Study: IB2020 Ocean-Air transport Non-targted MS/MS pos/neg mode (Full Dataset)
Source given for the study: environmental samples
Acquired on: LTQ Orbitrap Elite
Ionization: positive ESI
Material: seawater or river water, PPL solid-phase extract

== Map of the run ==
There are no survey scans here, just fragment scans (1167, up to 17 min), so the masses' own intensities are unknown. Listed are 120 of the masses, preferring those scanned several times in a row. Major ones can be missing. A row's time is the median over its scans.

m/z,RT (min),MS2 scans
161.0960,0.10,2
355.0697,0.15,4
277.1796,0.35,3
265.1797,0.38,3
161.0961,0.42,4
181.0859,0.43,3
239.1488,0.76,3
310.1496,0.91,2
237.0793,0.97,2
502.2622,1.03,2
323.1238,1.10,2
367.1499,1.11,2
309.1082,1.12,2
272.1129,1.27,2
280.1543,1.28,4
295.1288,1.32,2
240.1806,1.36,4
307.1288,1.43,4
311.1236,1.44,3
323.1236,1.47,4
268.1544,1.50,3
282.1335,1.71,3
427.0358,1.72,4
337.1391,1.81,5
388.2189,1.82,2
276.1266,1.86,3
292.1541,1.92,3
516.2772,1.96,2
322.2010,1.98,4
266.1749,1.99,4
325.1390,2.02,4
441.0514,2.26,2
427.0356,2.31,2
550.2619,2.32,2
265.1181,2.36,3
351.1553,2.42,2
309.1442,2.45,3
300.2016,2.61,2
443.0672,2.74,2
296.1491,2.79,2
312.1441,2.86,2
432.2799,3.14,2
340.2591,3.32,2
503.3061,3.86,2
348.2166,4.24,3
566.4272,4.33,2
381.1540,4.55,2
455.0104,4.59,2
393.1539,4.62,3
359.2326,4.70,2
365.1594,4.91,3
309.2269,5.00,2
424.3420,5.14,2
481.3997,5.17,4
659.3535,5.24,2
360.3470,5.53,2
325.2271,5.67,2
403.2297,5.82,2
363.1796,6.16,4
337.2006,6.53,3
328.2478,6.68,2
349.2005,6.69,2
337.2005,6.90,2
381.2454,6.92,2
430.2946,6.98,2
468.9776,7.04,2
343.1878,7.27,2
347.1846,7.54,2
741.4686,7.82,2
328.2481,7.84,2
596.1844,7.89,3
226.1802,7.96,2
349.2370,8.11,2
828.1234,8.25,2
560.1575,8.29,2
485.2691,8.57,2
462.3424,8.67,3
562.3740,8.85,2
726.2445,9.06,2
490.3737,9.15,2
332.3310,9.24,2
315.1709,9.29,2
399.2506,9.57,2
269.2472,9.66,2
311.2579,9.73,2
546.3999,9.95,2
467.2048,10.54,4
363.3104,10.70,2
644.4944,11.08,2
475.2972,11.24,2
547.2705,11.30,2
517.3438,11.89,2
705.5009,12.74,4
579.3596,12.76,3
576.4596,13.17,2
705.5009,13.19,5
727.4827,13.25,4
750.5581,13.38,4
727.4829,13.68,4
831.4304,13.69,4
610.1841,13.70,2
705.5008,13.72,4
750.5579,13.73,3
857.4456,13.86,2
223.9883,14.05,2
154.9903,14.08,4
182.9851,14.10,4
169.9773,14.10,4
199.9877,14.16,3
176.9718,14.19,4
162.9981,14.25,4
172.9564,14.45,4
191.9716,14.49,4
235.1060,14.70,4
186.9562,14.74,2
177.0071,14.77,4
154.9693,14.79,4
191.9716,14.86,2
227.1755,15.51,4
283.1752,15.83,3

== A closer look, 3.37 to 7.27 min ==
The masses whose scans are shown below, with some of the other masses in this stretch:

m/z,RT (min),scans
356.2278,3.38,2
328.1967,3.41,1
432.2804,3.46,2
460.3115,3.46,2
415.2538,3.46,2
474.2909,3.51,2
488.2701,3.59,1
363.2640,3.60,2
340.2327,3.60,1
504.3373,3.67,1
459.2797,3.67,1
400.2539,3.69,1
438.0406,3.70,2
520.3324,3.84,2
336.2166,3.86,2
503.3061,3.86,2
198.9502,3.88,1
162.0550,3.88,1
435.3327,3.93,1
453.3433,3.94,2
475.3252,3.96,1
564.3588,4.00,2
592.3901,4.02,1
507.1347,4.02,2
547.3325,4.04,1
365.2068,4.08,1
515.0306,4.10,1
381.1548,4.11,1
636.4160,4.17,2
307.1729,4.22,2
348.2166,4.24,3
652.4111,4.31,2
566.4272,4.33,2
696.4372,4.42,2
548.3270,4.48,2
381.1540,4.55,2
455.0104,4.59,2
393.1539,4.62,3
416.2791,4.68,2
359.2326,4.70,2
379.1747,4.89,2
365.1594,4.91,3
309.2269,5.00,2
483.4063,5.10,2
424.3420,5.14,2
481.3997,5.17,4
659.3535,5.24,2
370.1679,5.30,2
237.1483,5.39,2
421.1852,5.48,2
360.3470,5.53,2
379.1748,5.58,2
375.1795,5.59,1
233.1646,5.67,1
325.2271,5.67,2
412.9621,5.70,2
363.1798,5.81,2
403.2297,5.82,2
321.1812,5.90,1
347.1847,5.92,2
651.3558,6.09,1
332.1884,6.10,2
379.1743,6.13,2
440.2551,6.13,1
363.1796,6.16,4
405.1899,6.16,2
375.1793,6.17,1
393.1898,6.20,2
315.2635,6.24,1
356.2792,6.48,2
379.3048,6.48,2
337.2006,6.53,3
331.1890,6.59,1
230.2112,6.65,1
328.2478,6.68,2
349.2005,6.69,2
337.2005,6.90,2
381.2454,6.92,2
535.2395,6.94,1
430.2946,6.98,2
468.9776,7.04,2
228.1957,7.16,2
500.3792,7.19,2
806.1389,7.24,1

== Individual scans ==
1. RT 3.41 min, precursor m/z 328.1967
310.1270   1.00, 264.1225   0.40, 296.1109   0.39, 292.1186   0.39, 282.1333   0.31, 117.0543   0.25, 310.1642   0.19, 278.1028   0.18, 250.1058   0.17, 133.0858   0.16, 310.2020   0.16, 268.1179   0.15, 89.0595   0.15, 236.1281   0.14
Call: By mass alone: 133.0858 C6H13O3+, 117.0543 C5H9O3+, 89.0595 C4H9O2+. Commonly read as 133.0858 (polyethylene glycol unit), though other structures fit.

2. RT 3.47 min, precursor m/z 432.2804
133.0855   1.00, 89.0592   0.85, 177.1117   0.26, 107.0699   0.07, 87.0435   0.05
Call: [M+NH4]+ of C18H38O10, probably Nonaethylene glycol, OCCOCCOCCOCCOCCOCCOCCOCCOCCO. Confidence 0.88. Class: Organooxygen compounds.
Possible structures for C18H38O10 [M+NH4]+ (probability):
- Nonaethylene glycol, OCCOCCOCCOCCOCCOCCOCCOCCOCCO, p=88%
- none of these, p=12%
Peaks:
- 87.0435: C4H7O2+
- 89.0592: C4H9O2+
- 107.0699: C4H11O3+
- 133.0855: C6H13O3+
- 177.1117: C8H17O4+

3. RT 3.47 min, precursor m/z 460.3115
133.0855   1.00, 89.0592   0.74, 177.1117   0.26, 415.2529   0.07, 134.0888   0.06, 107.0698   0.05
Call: Tentatively PEG-10EO, CCOCCOCCOCCOCCOCCOCCOCCOCCOCCO (C20H42O10, [M+NH4]+). Confidence 0.55. Class: Organooxygen compounds.
Possible structures for C20H42O10 [M+NH4]+ (probability):
- PEG-10EO, CCOCCOCCOCCOCCOCCOCCOCCOCCOCCO, p=55%
- none of these, p=45%
Peaks:
- 89.0592: C4H9O2+
- 107.0698: C4H11O3+
- 133.0855: C6H13O3+
- 177.1117: C8H17O4+
- 415.2529: C18H39O10+ (loss of C2H7N)

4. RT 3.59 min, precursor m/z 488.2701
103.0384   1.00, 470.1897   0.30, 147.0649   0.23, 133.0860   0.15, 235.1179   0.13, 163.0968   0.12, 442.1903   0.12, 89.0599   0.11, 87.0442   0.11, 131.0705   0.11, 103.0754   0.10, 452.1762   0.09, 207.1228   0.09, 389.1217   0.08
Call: Ion C20H42NO12+, likely [M+NH4]+ of C20H38O12; structure open. A better scan would help confirm this. Confidence 0.90.
Possible structures for C20H38O12 [M+NH4]+ (probability):
- COC(=O)CCOCCOCCOCCOCCOCCOCCOCCOCC(=O)O, p=22%
- CC(=O)OCCOCCOCCOCCOCCOCCOCCOCCOCC(=O)O, p=15%
- O=CCOCCOCCOCCOCCOCCOCCOCCOCCOCC(=O)O (in silico), p=3%
- none of these, p=60%
Peaks:
- 87.0442: C4H7O2+
- 89.0599: C4H9O2+
- 103.0384: C4H7O3+
- 103.0754: C5H11O2+
- 131.0705: C6H11O3+
- 133.0860: C6H13O3+
- 147.0649: C6H11O4+
- 163.0968: C7H15O4+
- 207.1228: C9H19O5+

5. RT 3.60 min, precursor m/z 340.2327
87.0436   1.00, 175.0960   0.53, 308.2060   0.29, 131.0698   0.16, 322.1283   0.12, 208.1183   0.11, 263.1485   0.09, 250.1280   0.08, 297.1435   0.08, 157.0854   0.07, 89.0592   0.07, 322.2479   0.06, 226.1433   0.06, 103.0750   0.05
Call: Precursor loses CH4O to 308.2060. By mass alone: 131.0698 C6H11O3+, 103.0750 C5H11O2+, 89.0592 C4H9O2+, 87.0436 C4H7O2+. Ranked ion formulas (unconfirmed): C15H34NO7+ 0.48.

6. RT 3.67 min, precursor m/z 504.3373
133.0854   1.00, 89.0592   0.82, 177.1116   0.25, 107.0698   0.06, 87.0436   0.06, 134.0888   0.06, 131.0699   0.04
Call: Tentatively CCOCCOCCOCCOCCOCCOCCOCCOCCOCCOCCO (C22H46O11, [M+NH4]+). Confidence 0.64.
Possible structures for C22H46O11 [M+NH4]+ (probability):
- CCOCCOCCOCCOCCOCCOCCOCCOCCOCCOCCO, p=64%
- OCCOCCOCCOCCOCCCCOCCOCCOCCOCCOCCO, p=3%
- none of these, p=33%
Peaks:
- 87.0436: C4H7O2+
- 89.0592: C4H9O2+
- 107.0698: C4H11O3+
- 131.0699: C6H11O3+
- 133.0854: C6H13O3+
- 177.1116: C8H17O4+

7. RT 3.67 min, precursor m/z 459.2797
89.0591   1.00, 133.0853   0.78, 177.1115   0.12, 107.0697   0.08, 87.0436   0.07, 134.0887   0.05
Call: [M+H]+ of C20H42O11, probably decaethylene glycol, OCCOCCOCCOCCOCCOCCOCCOCCOCCOCCO. Confidence 0.72.
Possible structures for C20H42O11 [M+H]+ (probability):
- decaethylene glycol, OCCOCCOCCOCCOCCOCCOCCOCCOCCOCCO, p=72%
- none of these, p=28%
Peaks:
- 87.0436: C4H7O2+
- 89.0591: C4H9O2+
- 107.0697: C4H11O3+
- 133.0853: C6H13O3+
- 177.1115: C8H17O4+

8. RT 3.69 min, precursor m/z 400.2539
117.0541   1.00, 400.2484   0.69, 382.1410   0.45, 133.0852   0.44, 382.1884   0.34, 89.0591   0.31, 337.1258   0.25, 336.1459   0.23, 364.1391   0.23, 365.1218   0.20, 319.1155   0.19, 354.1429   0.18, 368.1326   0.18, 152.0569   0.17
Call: Ion C17H38NO9+, likely [M+NH4]+ of C17H34O9; structure open.

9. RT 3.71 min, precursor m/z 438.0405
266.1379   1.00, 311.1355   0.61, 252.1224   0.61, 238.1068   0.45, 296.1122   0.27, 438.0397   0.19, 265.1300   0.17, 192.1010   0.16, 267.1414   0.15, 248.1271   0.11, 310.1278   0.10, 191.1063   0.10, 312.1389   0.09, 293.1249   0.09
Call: Unassigned.

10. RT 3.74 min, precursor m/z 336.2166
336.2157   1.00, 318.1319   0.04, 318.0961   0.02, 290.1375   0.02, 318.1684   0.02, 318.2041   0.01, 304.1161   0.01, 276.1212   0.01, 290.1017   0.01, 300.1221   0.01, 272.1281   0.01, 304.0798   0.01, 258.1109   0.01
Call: Reads as calcium adduct ion (CaC13H34N3O4+). Confidence 0.58.

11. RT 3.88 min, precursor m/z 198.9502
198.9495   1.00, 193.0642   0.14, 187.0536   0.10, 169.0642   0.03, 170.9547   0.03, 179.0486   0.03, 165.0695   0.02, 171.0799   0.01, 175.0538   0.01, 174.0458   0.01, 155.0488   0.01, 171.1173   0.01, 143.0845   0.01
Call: Ion formula C6H4BrN2O+; adduct and structure open. Another ion of the same compound would help confirm this.

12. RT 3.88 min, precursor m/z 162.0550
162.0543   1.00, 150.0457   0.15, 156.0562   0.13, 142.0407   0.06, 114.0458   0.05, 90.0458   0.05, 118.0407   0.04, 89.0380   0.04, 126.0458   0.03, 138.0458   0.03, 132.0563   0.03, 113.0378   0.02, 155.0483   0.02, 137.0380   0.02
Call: Ion formula C9H8NO2+; adduct and structure open.

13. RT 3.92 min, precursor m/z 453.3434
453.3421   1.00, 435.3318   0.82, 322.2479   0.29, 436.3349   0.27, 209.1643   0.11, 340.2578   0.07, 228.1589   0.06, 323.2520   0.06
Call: Tentatively O=C1CCCCCNC(=O)CCCCCNC(=O)CCCCCNC(=O)CCCCCN1 (C24H44N4O4, [M+H]+). Confidence 0.65. Class: Lactams.
Possible structures for C24H44N4O4 [M+H]+ (probability):
- O=C1CCCCCNC(=O)CCCCCNC(=O)CCCCCNC(=O)CCCCCN1, p=65%
- none of these, p=35%
Peaks:
- 209.1643: C12H21N2O+
- 228.1589: C12H22NO3+
- 322.2479: C18H32N3O2+ (loss of C6H13NO2)
- 340.2578: C18H34N3O3+ (loss of C6H11NO)
- 435.3318: C24H43N4O3+ (loss of H2O)
- 453.3421: C24H45N4O4+ precursor

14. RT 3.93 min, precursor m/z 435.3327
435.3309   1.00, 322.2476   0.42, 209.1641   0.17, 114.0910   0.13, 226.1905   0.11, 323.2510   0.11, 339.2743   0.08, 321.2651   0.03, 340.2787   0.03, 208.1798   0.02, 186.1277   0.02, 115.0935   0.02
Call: Elutes with scan 13, and the two masses fit one molecule, C24H44N4O4, as [M+H]+ there and [M+H-H2O]+ here. The ion is then C24H43N4O3+.
Peaks:
- 114.0910: C6H12NO+
- 186.1277: C13H16N+
- 208.1798: C12H22N3+
- 209.1641: C12H21N2O+
- 226.1905: C12H24N3O+
- 322.2476: C18H32N3O2+ (loss of C6H11NO)
- 339.2743: C18H35N4O2+ (loss of C6H8O)
- 435.3309: C24H43N4O3+ precursor

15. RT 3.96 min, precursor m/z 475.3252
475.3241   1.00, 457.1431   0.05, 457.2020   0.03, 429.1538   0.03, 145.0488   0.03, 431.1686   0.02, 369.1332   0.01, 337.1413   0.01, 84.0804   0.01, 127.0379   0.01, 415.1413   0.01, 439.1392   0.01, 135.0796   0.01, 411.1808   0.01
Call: Appears at about the same time as scan 13, and together they fit one molecule, C24H44N4O4, as [M+H]+ there and [M+Na]+ here. That would make the ion C24H44N4NaO4+.

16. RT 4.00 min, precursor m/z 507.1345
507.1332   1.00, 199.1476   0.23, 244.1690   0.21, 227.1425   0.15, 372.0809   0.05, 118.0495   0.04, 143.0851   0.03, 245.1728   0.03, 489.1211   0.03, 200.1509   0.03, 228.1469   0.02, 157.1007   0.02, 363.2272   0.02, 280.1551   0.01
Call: Precursor loses H2O to 489.1211. By mass alone: 157.1007 C12H13+, 143.0851 C11H11+, 118.0495 C4H8NO3+.

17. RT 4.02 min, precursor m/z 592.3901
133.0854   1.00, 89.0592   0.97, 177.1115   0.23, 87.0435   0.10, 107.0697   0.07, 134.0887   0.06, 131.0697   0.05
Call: Ion C26H58NO13+, likely [M+NH4]+ of C26H54O13; structure open. Confidence 0.77.
Possible structures for C26H54O13 [M+NH4]+ (probability):
- CCOCCOCCOCCOCCOCCOCCOCCOCCOCCOCCOCCOCCO, p=43%
- OCCOCCOCCOCCOCCOCCCCOCCOCCOCCOCCOCCOCCO, p=5%
- none of these, p=52%
Peaks:
- 87.0435: C4H7O2+
- 89.0592: C4H9O2+
- 107.0697: C4H11O3+
- 131.0697: C6H11O3+
- 133.0854: C6H13O3+
- 177.1115: C8H17O4+

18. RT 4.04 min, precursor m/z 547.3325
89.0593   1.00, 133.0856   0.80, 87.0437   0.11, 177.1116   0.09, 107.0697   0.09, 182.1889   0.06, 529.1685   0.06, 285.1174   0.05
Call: [M+H]+ of C24H50O13, probably dodecaethylene glycol, OCCOCCOCCOCCOCCOCCOCCOCCOCCOCCOCCOCCO. Confidence 0.83.
Possible structures for C24H50O13 [M+H]+ (probability):
- dodecaethylene glycol, OCCOCCOCCOCCOCCOCCOCCOCCOCCOCCOCCOCCO, p=83%
- none of these, p=17%
Peaks:
- 87.0437: C4H7O2+
- 89.0593: C4H9O2+
- 107.0697: C4H11O3+
- 133.0856: C6H13O3+
- 177.1116: C8H17O4+
- 285.1174: C10H21O9+

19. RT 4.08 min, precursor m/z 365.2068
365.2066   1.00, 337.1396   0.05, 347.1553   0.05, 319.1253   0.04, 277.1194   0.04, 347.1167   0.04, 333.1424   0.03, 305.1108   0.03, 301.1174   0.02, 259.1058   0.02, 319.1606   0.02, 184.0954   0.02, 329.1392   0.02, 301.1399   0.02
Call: Ion formula probably C19H29N2O5+. Another ion of the same compound would help confirm this.

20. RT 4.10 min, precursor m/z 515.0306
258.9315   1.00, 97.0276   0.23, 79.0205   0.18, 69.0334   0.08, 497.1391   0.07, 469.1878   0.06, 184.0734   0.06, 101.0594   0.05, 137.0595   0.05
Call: By mass alone: 97.0276 C5H5O2+, 69.0334 C4H5O+.

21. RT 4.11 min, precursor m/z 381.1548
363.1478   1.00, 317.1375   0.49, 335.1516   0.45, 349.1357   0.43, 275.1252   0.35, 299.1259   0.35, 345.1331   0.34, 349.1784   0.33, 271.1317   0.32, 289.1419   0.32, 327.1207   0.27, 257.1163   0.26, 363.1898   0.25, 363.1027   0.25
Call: Precursor loses 2 H2O to 345.1331, 3 H2O to 327.1207, CH2O2 + H2O to 317.1375.

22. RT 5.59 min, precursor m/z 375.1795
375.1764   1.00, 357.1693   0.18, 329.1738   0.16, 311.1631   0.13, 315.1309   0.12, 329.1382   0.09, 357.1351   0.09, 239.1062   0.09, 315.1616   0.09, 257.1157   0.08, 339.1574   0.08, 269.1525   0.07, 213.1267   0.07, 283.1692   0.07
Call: Ion formula probably C21H27O6+.

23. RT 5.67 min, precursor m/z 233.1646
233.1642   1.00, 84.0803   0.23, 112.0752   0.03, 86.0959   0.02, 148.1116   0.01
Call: Ion C14H21N2O+, likely [M+H]+ of C14H20N2O; structure open. Confidence 0.74.
Possible structures for C14H20N2O [M+H]+ (probability):
- Cc1cccc(C)c1NC(=O)CN(C)C1CC1 (in silico), p=15%
- none of these, p=85%
Peaks:
- 84.0803: C5H10N+ (loss of C9H11NO)
- 86.0959: C5H12N+ (loss of C9H9NO)
- 112.0752: C6H10NO+ (loss of C8H11N)
- 148.1116: C10H14N+ (loss of C4H7NO)
- 233.1642: C14H21N2O+ precursor

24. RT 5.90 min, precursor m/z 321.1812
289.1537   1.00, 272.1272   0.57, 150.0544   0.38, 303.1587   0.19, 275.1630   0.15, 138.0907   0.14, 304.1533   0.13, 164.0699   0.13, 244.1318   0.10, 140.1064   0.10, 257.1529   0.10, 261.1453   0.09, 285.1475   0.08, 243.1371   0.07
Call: Ion formula probably C17H25N2O4+. Confidence 0.59.
Peaks:
- 138.0907: C8H12NO+ (loss of C9H13NO3)
- 140.1064: C8H14NO+ (loss of C9H11NO3)
- 150.0544: C8H8NO2+ (loss of C9H17NO2)
- 164.0699: C9H10NO2+ (loss of C8H15NO2)
- 243.1371: C16H19O2+ (loss of CH6N2O2)
- 244.1318: C15H18NO2+ (loss of C2H7NO2)
- 272.1272: C16H18NO3+
- 289.1537: C16H21N2O3+ (loss of CH4O)
- 304.1533: C17H22NO4+ (loss of NH3)

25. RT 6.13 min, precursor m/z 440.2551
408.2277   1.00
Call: Precursor loses CH4O to 408.2277. Ranked ion formulas (unconfirmed): C23H39NO5P+ 0.15.

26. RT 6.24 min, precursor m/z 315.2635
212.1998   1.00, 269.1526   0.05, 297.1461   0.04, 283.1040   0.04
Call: [M+H]+ of C17H34N2O3, probably 2-[3-(decanoylamino)propyl-dimethylazaniumyl]acetate, CCCCCCCCCC(=O)NCCC[N+](C)(C)CC(=O)[O-]. Confidence 0.72.
Possible structures for C17H34N2O3 [M+H]+ (probability):
- 2-[3-(decanoylamino)propyl-dimethylazaniumyl]acetate, CCCCCCCCCC(=O)NCCC[N+](C)(C)CC(=O)[O-], p=72%
- none of these, p=28%
Peaks:
- 212.1998: C13H26NO+ (loss of C4H9NO2)

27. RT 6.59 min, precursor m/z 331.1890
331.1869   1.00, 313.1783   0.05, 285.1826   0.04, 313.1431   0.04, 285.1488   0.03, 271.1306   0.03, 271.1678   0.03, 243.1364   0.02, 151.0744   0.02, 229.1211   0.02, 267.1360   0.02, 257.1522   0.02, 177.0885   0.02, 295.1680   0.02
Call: Precursor loses H2O to 313.1783, CH2O2 to 285.1826, C2H4O2 to 271.1678.

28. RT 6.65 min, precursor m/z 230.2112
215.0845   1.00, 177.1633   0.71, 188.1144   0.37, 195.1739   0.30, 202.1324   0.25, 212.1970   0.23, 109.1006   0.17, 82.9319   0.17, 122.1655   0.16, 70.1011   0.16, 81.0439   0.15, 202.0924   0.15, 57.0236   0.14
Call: Ion formula probably C13H28NO2+.

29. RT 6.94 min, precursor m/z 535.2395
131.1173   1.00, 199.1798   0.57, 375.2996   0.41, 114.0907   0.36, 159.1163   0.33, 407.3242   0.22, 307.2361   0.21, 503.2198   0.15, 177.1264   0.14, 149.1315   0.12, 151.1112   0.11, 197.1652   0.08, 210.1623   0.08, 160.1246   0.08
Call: By mass alone: 159.1163 C12H15+, 151.1112 C10H15O+, 149.1315 C11H17+, 131.1173 C6H15N2O+, 114.0907 C6H12NO+.

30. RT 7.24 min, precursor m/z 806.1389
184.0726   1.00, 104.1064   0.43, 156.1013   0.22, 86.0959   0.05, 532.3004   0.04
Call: By mass alone: 156.1013 C8H14NO2+, 104.1064 C5H14NO+, 86.0959 C5H12N+. Commonly read as 104.1064 (choline), though other structures fit.

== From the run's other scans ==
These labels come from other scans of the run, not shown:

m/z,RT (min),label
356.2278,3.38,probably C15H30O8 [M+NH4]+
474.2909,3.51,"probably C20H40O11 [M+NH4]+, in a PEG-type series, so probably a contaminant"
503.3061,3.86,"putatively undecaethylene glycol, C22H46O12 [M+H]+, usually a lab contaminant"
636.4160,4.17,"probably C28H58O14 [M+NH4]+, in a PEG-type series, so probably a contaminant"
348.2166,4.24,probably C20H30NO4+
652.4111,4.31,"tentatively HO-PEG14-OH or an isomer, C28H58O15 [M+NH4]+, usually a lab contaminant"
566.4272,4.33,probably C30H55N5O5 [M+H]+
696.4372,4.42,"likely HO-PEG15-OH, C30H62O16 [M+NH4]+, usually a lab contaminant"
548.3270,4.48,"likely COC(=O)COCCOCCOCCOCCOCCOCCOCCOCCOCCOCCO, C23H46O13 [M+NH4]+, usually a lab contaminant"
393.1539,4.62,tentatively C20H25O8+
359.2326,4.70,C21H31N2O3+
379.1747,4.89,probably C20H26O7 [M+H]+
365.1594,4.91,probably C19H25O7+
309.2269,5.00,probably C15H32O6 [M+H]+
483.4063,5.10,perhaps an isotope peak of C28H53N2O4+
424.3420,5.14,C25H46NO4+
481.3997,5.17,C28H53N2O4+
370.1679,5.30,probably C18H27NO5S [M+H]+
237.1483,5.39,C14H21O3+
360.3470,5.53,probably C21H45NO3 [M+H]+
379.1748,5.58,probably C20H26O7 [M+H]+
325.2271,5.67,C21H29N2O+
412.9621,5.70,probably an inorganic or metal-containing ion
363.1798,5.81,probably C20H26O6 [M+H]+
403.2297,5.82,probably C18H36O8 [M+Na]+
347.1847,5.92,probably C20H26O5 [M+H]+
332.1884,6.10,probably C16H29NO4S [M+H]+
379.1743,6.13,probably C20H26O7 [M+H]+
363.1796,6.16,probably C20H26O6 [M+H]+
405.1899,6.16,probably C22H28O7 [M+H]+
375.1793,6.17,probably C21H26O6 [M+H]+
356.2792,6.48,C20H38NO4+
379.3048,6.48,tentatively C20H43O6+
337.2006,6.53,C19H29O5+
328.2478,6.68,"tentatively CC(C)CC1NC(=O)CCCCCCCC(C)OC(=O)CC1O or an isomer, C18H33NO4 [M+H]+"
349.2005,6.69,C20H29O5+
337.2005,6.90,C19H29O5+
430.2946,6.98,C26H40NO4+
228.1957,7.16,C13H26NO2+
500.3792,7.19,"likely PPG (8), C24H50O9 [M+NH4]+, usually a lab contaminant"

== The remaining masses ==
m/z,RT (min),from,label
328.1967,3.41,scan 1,no label
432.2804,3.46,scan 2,"likely Nonaethylene glycol, C18H38O10 [M+NH4]+, usually a lab contaminant"
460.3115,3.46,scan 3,"tentatively PEG-10EO, C20H42O10 [M+NH4]+, usually a lab contaminant"
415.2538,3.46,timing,"probably [M+H]+ of the molecule that gives 432.2804 (likely Nonaethylene glycol), usually a lab contaminant"
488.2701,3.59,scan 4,probably C20H38O12 [M+NH4]+
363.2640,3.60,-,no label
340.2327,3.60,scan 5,no label
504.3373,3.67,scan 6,"tentatively CCOCCOCCOCCOCCOCCOCCOCCOCCOCCOCCO, C22H46O11 [M+NH4]+, usually a lab contaminant"
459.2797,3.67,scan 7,"likely decaethylene glycol, C20H42O11 [M+H]+, usually a lab contaminant"
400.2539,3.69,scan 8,probably C17H34O9 [M+NH4]+
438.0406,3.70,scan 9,no label
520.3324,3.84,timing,"probably [M+NH4]+ of the molecule that gives 503.3061 (putatively undecaethylene glycol), usually a lab contaminant"
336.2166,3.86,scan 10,probably a calcium adduct ion
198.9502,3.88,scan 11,probably C6H4BrN2O+
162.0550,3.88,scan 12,probably C9H8NO2+
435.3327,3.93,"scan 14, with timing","probably [M+H-H2O]+ of the molecule that gives 453.3433 (tentatively O=C1CCCCCNC(=O)CCCCCNC(=O)CCCCCNC(=O)CCCCCN1), usually a lab contaminant"
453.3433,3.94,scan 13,"tentatively O=C1CCCCCNC(=O)CCCCCNC(=O)CCCCCNC(=O)CCCCCN1, C24H44N4O4 [M+H]+, usually a lab contaminant"
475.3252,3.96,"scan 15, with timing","probably [M+Na]+ of the molecule that gives 453.3433 (tentatively O=C1CCCCCNC(=O)CCCCCNC(=O)CCCCCNC(=O)CCCCCN1), usually a lab contaminant"
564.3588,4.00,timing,"probably [M+NH4]+ of the molecule that gives 547.3325 (likely dodecaethylene glycol), usually a lab contaminant"
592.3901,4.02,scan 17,"probably C26H54O13 [M+NH4]+, in a PEG-type series, so probably a contaminant"
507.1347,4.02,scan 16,no label
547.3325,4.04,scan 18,"likely dodecaethylene glycol, C24H50O13 [M+H]+, usually a lab contaminant"
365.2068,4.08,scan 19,tentatively C19H29N2O5+
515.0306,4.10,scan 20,no label
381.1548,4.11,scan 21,no label
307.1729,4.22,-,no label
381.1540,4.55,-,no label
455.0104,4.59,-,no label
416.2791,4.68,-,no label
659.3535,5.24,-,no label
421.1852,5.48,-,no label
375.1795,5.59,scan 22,tentatively C21H27O6+
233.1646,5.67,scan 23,probably C14H20N2O [M+H]+
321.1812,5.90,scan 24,tentatively C17H25N2O4+
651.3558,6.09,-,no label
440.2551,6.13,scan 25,no label
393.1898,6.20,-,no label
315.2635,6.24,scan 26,"likely 2-[3-(decanoylamino)propyl-dimethylazaniumyl]acetate, C17H34N2O3 [M+H]+, usually a lab contaminant"
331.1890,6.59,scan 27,no label
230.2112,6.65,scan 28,tentatively C13H28NO2+
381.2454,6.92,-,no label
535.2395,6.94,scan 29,no label
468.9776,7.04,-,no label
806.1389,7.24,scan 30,no label

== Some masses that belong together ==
- At 3.46 min, 2 masses probably come from one molecule, likely Nonaethylene glycol (C18H38O10), usually a lab contaminant: 432.2804 [M+NH4]+ and 415.2538 [M+H]+.
- At 3.86 min, 2 masses probably come from one molecule, putatively undecaethylene glycol (C22H46O12), usually a lab contaminant: 503.3061 [M+H]+ and 520.3324 [M+NH4]+.
- At 3.94 min, 3 masses probably come from one molecule, tentatively O=C1CCCCCNC(=O)CCCCCNC(=O)CCCCCNC(=O)CCCCCN1 (C24H44N4O4), usually a lab contaminant: 453.3433 [M+H]+, 475.3252 [M+Na]+ and 435.3327 [M+H-H2O]+.
- At 4.04 min, 2 masses probably come from one molecule, likely dodecaethylene glycol (C24H50O13), usually a lab contaminant: 547.3325 [M+H]+ and 564.3588 [M+NH4]+.